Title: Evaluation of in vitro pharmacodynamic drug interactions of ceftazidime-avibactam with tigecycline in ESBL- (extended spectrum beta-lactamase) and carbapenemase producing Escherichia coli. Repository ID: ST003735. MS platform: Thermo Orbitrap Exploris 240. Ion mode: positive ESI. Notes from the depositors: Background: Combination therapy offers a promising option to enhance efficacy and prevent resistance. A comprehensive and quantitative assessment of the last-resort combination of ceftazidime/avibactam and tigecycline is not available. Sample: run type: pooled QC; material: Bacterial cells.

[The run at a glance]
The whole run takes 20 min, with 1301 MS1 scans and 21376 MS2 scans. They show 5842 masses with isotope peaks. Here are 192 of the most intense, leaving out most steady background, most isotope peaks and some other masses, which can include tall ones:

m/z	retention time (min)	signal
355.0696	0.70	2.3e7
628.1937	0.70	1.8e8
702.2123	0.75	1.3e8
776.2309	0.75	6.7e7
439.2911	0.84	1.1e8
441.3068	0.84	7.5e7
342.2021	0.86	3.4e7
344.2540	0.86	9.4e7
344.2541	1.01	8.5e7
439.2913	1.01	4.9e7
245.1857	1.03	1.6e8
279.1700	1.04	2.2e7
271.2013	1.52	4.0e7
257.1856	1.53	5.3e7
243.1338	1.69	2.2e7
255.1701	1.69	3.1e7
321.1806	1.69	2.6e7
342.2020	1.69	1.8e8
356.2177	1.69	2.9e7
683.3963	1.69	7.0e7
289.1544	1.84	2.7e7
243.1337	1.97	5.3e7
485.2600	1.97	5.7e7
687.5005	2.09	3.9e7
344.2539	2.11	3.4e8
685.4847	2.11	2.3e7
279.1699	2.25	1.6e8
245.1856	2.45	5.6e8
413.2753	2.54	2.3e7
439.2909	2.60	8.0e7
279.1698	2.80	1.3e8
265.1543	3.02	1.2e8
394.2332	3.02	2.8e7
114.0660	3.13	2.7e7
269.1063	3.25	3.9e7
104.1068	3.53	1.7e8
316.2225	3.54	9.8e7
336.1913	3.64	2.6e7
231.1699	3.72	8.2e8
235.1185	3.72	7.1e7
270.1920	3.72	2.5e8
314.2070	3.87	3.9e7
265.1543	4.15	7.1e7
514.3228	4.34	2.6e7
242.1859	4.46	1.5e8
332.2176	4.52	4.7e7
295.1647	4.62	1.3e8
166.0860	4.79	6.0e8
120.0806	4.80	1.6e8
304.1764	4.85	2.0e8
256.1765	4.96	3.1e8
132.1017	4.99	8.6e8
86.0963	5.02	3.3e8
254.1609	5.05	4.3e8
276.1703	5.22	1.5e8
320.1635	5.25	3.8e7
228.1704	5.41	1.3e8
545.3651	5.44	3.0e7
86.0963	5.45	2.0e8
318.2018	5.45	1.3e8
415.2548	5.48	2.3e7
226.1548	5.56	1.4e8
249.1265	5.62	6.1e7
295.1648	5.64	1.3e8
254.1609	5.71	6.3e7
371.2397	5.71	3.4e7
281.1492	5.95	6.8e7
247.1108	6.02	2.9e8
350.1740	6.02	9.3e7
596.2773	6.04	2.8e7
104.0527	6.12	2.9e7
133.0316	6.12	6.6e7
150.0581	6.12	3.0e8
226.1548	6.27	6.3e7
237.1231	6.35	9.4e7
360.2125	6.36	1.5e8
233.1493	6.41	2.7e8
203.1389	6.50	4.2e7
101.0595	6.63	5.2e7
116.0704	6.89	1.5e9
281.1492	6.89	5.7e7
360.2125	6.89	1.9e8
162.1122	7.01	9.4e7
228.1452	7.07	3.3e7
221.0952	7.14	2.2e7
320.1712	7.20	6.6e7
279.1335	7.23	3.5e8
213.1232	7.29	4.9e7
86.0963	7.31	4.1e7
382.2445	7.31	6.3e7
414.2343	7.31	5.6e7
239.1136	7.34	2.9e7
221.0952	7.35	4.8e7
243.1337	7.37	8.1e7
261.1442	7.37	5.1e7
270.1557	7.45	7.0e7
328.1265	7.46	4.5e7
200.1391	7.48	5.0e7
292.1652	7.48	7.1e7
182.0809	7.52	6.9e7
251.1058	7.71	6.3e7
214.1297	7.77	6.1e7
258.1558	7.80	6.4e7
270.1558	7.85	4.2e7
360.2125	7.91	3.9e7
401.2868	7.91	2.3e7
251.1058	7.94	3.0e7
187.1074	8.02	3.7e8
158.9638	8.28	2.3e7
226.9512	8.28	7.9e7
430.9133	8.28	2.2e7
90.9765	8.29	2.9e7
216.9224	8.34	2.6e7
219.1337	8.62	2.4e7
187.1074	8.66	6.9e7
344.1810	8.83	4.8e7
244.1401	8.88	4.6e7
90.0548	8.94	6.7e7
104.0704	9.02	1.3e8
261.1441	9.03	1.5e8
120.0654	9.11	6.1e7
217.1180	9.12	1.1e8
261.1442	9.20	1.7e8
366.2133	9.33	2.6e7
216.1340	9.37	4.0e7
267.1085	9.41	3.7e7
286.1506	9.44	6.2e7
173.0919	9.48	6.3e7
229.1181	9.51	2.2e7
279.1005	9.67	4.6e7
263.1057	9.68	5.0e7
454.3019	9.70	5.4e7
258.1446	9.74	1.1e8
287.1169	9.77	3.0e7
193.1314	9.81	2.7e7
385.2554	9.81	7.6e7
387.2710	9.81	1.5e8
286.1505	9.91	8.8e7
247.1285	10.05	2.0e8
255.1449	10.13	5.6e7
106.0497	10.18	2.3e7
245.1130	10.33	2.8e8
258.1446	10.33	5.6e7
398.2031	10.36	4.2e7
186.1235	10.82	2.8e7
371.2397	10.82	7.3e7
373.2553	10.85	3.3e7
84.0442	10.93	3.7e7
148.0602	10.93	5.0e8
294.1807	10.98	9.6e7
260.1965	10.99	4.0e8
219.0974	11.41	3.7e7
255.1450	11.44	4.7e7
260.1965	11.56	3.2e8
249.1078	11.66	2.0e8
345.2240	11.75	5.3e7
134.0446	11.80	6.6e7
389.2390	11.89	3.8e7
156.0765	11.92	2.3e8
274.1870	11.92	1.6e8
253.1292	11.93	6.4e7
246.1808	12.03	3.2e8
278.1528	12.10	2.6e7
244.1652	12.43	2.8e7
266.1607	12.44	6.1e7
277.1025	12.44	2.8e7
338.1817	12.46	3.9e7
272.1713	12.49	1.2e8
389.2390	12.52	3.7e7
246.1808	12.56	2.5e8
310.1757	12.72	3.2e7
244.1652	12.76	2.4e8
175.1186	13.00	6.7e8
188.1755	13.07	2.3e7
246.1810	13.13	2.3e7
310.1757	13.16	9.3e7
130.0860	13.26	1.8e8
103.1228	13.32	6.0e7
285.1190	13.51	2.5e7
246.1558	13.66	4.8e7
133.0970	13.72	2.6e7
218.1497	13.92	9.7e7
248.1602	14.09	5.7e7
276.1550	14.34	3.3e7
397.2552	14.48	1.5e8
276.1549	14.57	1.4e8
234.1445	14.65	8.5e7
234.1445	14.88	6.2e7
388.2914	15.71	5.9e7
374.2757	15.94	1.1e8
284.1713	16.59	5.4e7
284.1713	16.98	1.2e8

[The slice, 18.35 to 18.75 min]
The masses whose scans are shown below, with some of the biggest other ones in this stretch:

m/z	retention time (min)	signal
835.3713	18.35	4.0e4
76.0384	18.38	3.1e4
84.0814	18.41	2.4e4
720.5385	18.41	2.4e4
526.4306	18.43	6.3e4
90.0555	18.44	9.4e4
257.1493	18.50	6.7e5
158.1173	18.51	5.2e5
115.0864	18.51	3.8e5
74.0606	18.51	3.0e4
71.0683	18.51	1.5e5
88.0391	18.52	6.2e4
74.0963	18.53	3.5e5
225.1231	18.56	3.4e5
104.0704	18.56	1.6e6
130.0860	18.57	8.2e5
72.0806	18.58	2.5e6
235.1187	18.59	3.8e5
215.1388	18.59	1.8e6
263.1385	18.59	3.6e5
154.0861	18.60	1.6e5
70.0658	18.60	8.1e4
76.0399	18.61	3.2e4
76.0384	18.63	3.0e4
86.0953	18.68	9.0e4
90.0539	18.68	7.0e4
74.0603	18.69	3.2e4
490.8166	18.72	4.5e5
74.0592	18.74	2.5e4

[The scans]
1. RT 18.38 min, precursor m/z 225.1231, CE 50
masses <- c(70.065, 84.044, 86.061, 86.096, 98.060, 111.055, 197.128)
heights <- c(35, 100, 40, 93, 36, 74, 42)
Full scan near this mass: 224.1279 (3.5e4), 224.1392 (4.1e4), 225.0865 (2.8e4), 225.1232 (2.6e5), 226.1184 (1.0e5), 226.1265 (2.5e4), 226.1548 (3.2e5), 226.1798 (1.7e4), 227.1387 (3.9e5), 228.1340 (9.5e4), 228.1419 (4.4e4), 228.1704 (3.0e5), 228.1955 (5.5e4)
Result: The ion is C11H17N2O3+. Estimated probability 1.00.
Fragment ions:
- 197.128 C10H17N2O2+
- 111.055 C5H7N2O+
- 98.060 C5H8NO+
- 86.096 C5H12N+
- 86.061 C4H8NO+
- 84.044 C4H6NO+
- 70.065 C4H8N+

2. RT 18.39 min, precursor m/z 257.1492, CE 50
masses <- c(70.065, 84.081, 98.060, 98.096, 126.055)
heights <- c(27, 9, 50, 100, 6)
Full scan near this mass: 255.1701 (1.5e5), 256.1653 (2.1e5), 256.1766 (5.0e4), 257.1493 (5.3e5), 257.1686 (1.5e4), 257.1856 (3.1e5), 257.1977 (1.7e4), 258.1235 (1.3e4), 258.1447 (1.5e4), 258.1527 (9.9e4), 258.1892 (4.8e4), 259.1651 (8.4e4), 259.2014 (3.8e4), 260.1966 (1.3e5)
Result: C12H21N2O4+; most likely C12H20N2O4 as [M+H]+. No structure assigned. Estimated probability 0.76. Class: Carboxylic acids and derivatives.
Fragment ions:
- 126.055 C6H8NO2+
- 98.096 C6H12N+
- 98.060 C5H8NO+
- 84.081 C5H10N+
- 70.065 C4H8N+
Structure candidates for C12H20N2O4 [M+H]+, most likely first:
- CCC(C)C(NC(=O)CN1CCCC1=O)C(=O)O, p=10%
- CC(C)CC(NC(=O)C1CCCN1C=O)C(=O)O (in silico), p=6%
- CCC(C)C(NC(=O)C1CCCN1C=O)C(=O)O (in silico), p=5%
- CC(C)CC(NC(=O)CN1CCCC1=O)C(=O)O, p=3%
- not listed, p=76%

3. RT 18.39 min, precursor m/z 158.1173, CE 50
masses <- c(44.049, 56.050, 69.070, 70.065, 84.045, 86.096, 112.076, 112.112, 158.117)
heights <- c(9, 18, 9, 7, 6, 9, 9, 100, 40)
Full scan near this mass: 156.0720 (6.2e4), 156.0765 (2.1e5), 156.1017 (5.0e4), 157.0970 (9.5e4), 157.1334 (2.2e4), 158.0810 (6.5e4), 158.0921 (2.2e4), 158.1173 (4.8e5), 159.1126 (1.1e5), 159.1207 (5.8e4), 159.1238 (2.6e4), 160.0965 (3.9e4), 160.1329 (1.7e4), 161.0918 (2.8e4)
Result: C8H16NO2+; most likely C8H15NO2 as [M+H]+. No structure assigned. Estimated probability 0.85. Class: Carboxylic acids and derivatives.
Fragment ions:
- 158.117 C8H16NO2+ precursor
- 112.112 C7H14N+
- 112.076 C6H10NO+
- 86.096 C5H12N+
- 84.045 C4H6NO+
- 70.065 C4H8N+
- 69.070 C5H9+
- 56.050 C3H6N+
- 44.049 C2H6N+
Structure candidates for C8H15NO2 [M+H]+, most likely first:
- 2-(ethenylamino)-4-methylpentanoic acid, C=CNC(CC(C)C)C(=O)O, p=19%
- 2-methyl-4-(2-methylpropyl)-1,3-oxazolidin-5-one, CC(C)CC1NC(C)OC1=O, p=9%
- 2-(pentylideneamino)propanoic acid, CCCCC=NC(C)C(=O)O, p=6%
- C=CNC(C(=O)O)C(C)CC (in silico), p=5%
- not listed, p=61%

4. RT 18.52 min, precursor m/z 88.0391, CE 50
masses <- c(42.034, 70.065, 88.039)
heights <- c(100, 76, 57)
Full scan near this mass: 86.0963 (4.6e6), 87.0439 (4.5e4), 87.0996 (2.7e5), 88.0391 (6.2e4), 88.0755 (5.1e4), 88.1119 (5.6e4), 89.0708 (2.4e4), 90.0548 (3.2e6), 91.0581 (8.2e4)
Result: C3H6NO2+; most likely C3H5NO2 as [M+H]+. No structure assigned. Estimated probability 0.87. Class: Carboxylic acids and derivatives. The spectrum may be mixed.
Fragment ions:
- 88.039 C3H6NO2+ precursor
- 42.034 C2H4N+
Structure candidates for C3H5NO2 [M+H]+, most likely first:
- Dehydroalanine, C=C(N)C(=O)O, p=17%
- aziridine-2-carboxylic acid, O=C(O)C1CN1, p=14%
- 2-Oxazolidinone, O=C1NCCO1, p=12%
- not listed, p=57%

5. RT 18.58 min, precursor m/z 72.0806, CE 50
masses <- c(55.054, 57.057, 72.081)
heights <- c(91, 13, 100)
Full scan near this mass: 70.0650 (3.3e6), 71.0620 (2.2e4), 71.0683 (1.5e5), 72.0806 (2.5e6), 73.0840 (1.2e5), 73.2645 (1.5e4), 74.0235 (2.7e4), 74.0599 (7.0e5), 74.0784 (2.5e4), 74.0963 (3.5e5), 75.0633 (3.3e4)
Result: The ion is C4H10N+. May be an in-source fragment. Estimated probability 1.00.
Fragment ions:
- 72.081 C4H10N+ precursor
- 55.054 C4H7+

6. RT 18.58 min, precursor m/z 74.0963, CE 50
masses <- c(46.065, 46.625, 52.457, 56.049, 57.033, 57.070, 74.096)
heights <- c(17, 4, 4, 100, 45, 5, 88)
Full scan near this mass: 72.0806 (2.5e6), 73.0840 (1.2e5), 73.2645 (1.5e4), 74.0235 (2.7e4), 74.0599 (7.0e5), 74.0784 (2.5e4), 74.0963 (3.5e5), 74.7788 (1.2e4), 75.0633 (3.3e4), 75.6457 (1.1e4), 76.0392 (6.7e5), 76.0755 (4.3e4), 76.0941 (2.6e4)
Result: C4H12N+; most likely C4H11N as [M+H]+. No structure assigned. The spectrum may be mixed.

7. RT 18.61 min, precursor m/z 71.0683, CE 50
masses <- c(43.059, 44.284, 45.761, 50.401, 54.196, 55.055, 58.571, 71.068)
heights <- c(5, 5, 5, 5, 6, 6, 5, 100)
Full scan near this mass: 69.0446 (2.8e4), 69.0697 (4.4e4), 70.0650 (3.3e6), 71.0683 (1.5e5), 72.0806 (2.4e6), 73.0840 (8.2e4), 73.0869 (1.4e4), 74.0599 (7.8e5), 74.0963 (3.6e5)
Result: The ion is C4H8N+. The selected precursor is its M+1 isotope peak.

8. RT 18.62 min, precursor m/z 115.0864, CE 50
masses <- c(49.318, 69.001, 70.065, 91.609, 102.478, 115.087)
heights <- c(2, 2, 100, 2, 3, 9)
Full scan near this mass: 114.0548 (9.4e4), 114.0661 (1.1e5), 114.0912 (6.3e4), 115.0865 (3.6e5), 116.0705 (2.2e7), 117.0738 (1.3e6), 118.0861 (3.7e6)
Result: C5H11N2O+; most likely C5H10N2O as [M+H]+. No structure assigned. Estimated probability 0.78. Class: Carboxylic acids and derivatives. This scan alone may not settle the call.
Fragment ions:
- 115.087 C5H11N2O+ precursor
- 70.065 C4H8N+
Structure candidates for C5H10N2O [M+H]+, most likely first:
- prolinamide, NC(=O)C1CCCN1, p=29%
- not listed, p=71%

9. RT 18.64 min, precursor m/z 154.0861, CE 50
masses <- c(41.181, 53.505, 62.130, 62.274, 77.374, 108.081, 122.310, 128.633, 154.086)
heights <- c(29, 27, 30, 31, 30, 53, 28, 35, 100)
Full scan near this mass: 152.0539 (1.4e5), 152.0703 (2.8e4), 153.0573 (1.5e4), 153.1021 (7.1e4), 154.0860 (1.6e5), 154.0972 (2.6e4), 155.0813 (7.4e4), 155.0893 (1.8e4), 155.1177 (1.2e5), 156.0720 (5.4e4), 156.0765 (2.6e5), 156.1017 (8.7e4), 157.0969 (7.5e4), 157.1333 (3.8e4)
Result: The ion is C8H12NO2+. This scan alone may not settle the call. Much of the strong signal is not assigned to this ion.

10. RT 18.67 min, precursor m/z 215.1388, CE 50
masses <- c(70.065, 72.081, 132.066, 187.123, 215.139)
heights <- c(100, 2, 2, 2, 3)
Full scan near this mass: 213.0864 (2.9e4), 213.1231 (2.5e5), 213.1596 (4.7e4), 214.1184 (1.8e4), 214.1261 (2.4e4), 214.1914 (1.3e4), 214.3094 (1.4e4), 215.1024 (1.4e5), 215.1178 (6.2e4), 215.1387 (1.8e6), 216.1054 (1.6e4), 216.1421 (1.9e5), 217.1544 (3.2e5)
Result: [M+H]+ of C10H18N2O3; a weak lead is H-Pro-Val-OH, CC(C)C(NC(=O)C1CCCN1)C(=O)O or something close to it. Estimated probability 0.68. Class: Carboxylic acids and derivatives.
Fragment ions:
- 215.139 C10H19N2O3+ precursor
- 70.065 C4H8N+
Structure candidates for C10H18N2O3 [M+H]+, most likely first:
- H-Pro-Val-OH, CC(C)C(NC(=O)C1CCCN1)C(=O)O, p=36%
- not listed, p=64%

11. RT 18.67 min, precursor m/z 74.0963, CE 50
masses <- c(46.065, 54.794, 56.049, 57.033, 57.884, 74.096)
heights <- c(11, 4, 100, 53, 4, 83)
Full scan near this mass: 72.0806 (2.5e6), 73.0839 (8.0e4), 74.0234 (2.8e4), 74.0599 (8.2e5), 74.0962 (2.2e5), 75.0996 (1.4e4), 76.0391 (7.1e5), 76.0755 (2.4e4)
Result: Best ion formula, uncertain: C4H12N+. The spectrum may be mixed.

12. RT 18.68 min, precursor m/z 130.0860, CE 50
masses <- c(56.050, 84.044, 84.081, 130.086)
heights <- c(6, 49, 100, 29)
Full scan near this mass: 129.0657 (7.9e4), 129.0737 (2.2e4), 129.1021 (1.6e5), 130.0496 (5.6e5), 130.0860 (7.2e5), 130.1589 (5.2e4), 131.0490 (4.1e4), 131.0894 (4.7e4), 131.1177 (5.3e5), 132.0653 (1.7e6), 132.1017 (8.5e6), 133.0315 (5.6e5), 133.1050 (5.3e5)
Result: [M+H]+ of C6H11NO2; best candidate, uncertain: Pipecolic acid, O=C(O)C1CCCCN1. Estimated probability 0.70. Class: Carboxylic acids and derivatives.
Fragment ions:
- 130.086 C6H12NO2+ precursor
- 84.081 C5H10N+
- 84.044 C4H6NO+
- 56.050 C3H6N+
Structure candidates for C6H11NO2 [M+H]+, most likely first:
- Pipecolic acid, O=C(O)C1CCCCN1, p=70%
- not listed, p=30%

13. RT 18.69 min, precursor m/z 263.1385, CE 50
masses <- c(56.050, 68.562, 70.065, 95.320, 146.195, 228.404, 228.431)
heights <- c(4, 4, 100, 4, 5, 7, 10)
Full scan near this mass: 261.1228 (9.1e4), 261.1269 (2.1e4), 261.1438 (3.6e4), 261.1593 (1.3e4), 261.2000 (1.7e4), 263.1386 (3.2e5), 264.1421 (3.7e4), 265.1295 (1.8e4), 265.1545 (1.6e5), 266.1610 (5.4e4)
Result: C14H19N2O3+; most likely C14H18N2O3 as [M+H]+. No structure assigned. This scan alone may not settle the call. Estimated probability 0.91.
Fragment ions:
- 70.065 C4H8N+
- 56.050 C3H6N+
Structure candidates for C14H18N2O3 [M+H]+, most likely first:
- Prolylyphenylalanine, O=C(O)C(Cc1ccccc1)NC(=O)C1CCCN1, p=29%
- not listed, p=71%

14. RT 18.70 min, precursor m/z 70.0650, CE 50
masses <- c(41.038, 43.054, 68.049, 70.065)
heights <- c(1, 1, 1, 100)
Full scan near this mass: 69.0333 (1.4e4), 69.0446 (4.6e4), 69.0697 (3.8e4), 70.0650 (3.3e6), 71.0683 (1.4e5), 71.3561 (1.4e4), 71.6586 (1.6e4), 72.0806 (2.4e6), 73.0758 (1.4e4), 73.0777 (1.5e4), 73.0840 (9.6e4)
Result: The ion is C4H8N+. Estimated probability 0.99.
Fragment ions:
- 70.065 C4H8N+ precursor
- 43.054 C3H7+
- 41.038 C3H5+

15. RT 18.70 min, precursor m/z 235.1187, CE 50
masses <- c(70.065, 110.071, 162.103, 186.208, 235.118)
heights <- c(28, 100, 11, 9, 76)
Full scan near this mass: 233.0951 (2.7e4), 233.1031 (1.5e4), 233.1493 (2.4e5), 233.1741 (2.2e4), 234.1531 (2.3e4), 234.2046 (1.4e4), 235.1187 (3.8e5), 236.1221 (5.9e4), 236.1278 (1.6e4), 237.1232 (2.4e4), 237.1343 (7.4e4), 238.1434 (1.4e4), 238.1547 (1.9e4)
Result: Likely Cyclo(his-pro), O=C1C(Cc2cnc[nH]2)N=C(O)C2CCCN12 (C11H14N4O2, [M+H]+). Estimated probability 0.76. Class: Carboxylic acids and derivatives.
Fragment ions:
- 235.118 C11H15N4O2+ precursor
- 162.103 C9H12N3+
- 110.071 C5H8N3+ histidine immonium
- 70.065 C4H8N+ pyrrolinium (proline/pyrrolidine immonium)
Structure candidates for C11H14N4O2 [M+H]+, most likely first:
- Cyclo(his-pro), O=C1C(Cc2cnc[nH]2)N=C(O)C2CCCN12, p=76%
- not listed, p=24%

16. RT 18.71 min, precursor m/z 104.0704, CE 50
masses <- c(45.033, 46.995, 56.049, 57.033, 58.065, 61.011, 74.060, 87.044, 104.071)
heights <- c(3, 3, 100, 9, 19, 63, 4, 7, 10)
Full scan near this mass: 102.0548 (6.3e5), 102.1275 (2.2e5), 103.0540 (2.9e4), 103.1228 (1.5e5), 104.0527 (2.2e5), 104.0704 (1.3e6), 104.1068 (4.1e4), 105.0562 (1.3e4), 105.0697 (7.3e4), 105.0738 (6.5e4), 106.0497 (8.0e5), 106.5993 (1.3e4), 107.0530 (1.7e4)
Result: C4H10NO2+; most likely C4H9NO2 as [M+H]+. No structure assigned. Estimated probability 0.86.
Fragment ions:
- 104.071 C4H10NO2+ precursor
- 87.044 C4H7O2+
- 74.060 C3H8NO+
- 58.065 C3H8N+
- 57.033 C3H5O+
- 56.049 C3H6N+
Structure candidates for C4H9NO2 [M+H]+, most likely first:
- (3-aminooxetan-3-yl)methanol, NC1(CO)COC1, p=11%
- not listed, p=89%

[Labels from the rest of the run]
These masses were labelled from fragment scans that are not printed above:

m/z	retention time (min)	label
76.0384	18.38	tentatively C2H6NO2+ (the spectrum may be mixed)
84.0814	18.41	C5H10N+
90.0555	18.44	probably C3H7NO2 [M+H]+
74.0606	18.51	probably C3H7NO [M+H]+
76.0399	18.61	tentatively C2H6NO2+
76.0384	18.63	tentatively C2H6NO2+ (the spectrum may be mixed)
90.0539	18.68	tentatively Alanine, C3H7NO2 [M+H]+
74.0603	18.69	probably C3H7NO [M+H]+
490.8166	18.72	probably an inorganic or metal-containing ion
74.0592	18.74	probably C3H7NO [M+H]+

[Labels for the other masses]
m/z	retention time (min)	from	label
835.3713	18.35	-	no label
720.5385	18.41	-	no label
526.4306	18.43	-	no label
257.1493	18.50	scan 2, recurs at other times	probably C12H20N2O4 [M+H]+ (perhaps background, or a peak's tail)
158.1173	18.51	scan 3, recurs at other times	probably C8H15NO2 [M+H]+ (perhaps background, or a peak's tail)
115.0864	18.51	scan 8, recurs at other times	probably C5H10N2O [M+H]+ (perhaps background, or a peak's tail)
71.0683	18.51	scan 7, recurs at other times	perhaps an isotope peak of C4H8N+ (perhaps background, or a peak's tail)
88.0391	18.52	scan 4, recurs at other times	probably C3H5NO2 [M+H]+ (the spectrum may be mixed) (perhaps background, or a peak's tail)
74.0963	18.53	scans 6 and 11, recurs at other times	probably C4H11N [M+H]+ (the spectrum may be mixed) (perhaps background, or a peak's tail)
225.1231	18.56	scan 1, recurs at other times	C11H17N2O3+ (perhaps background, or a peak's tail)
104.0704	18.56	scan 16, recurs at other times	probably C4H9NO2 [M+H]+ (perhaps background, or a peak's tail)
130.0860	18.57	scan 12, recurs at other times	tentatively Pipecolic acid, C6H11NO2 [M+H]+ (perhaps background, or a peak's tail)
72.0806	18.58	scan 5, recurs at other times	C4H10N+ (perhaps background, or a peak's tail)
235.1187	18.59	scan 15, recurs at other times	likely Cyclo(his-pro), C11H14N4O2 [M+H]+ (perhaps background, or a peak's tail)
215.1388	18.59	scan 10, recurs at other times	tentatively H-Pro-Val-OH or an isomer, C10H18N2O3 [M+H]+ (perhaps background, or a peak's tail)
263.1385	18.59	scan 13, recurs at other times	probably C14H18N2O3 [M+H]+ (perhaps background, or a peak's tail)
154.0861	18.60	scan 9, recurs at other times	probably C8H12NO2+ (the spectrum may be mixed) (perhaps background, or a peak's tail)
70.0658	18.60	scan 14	C4H8N+
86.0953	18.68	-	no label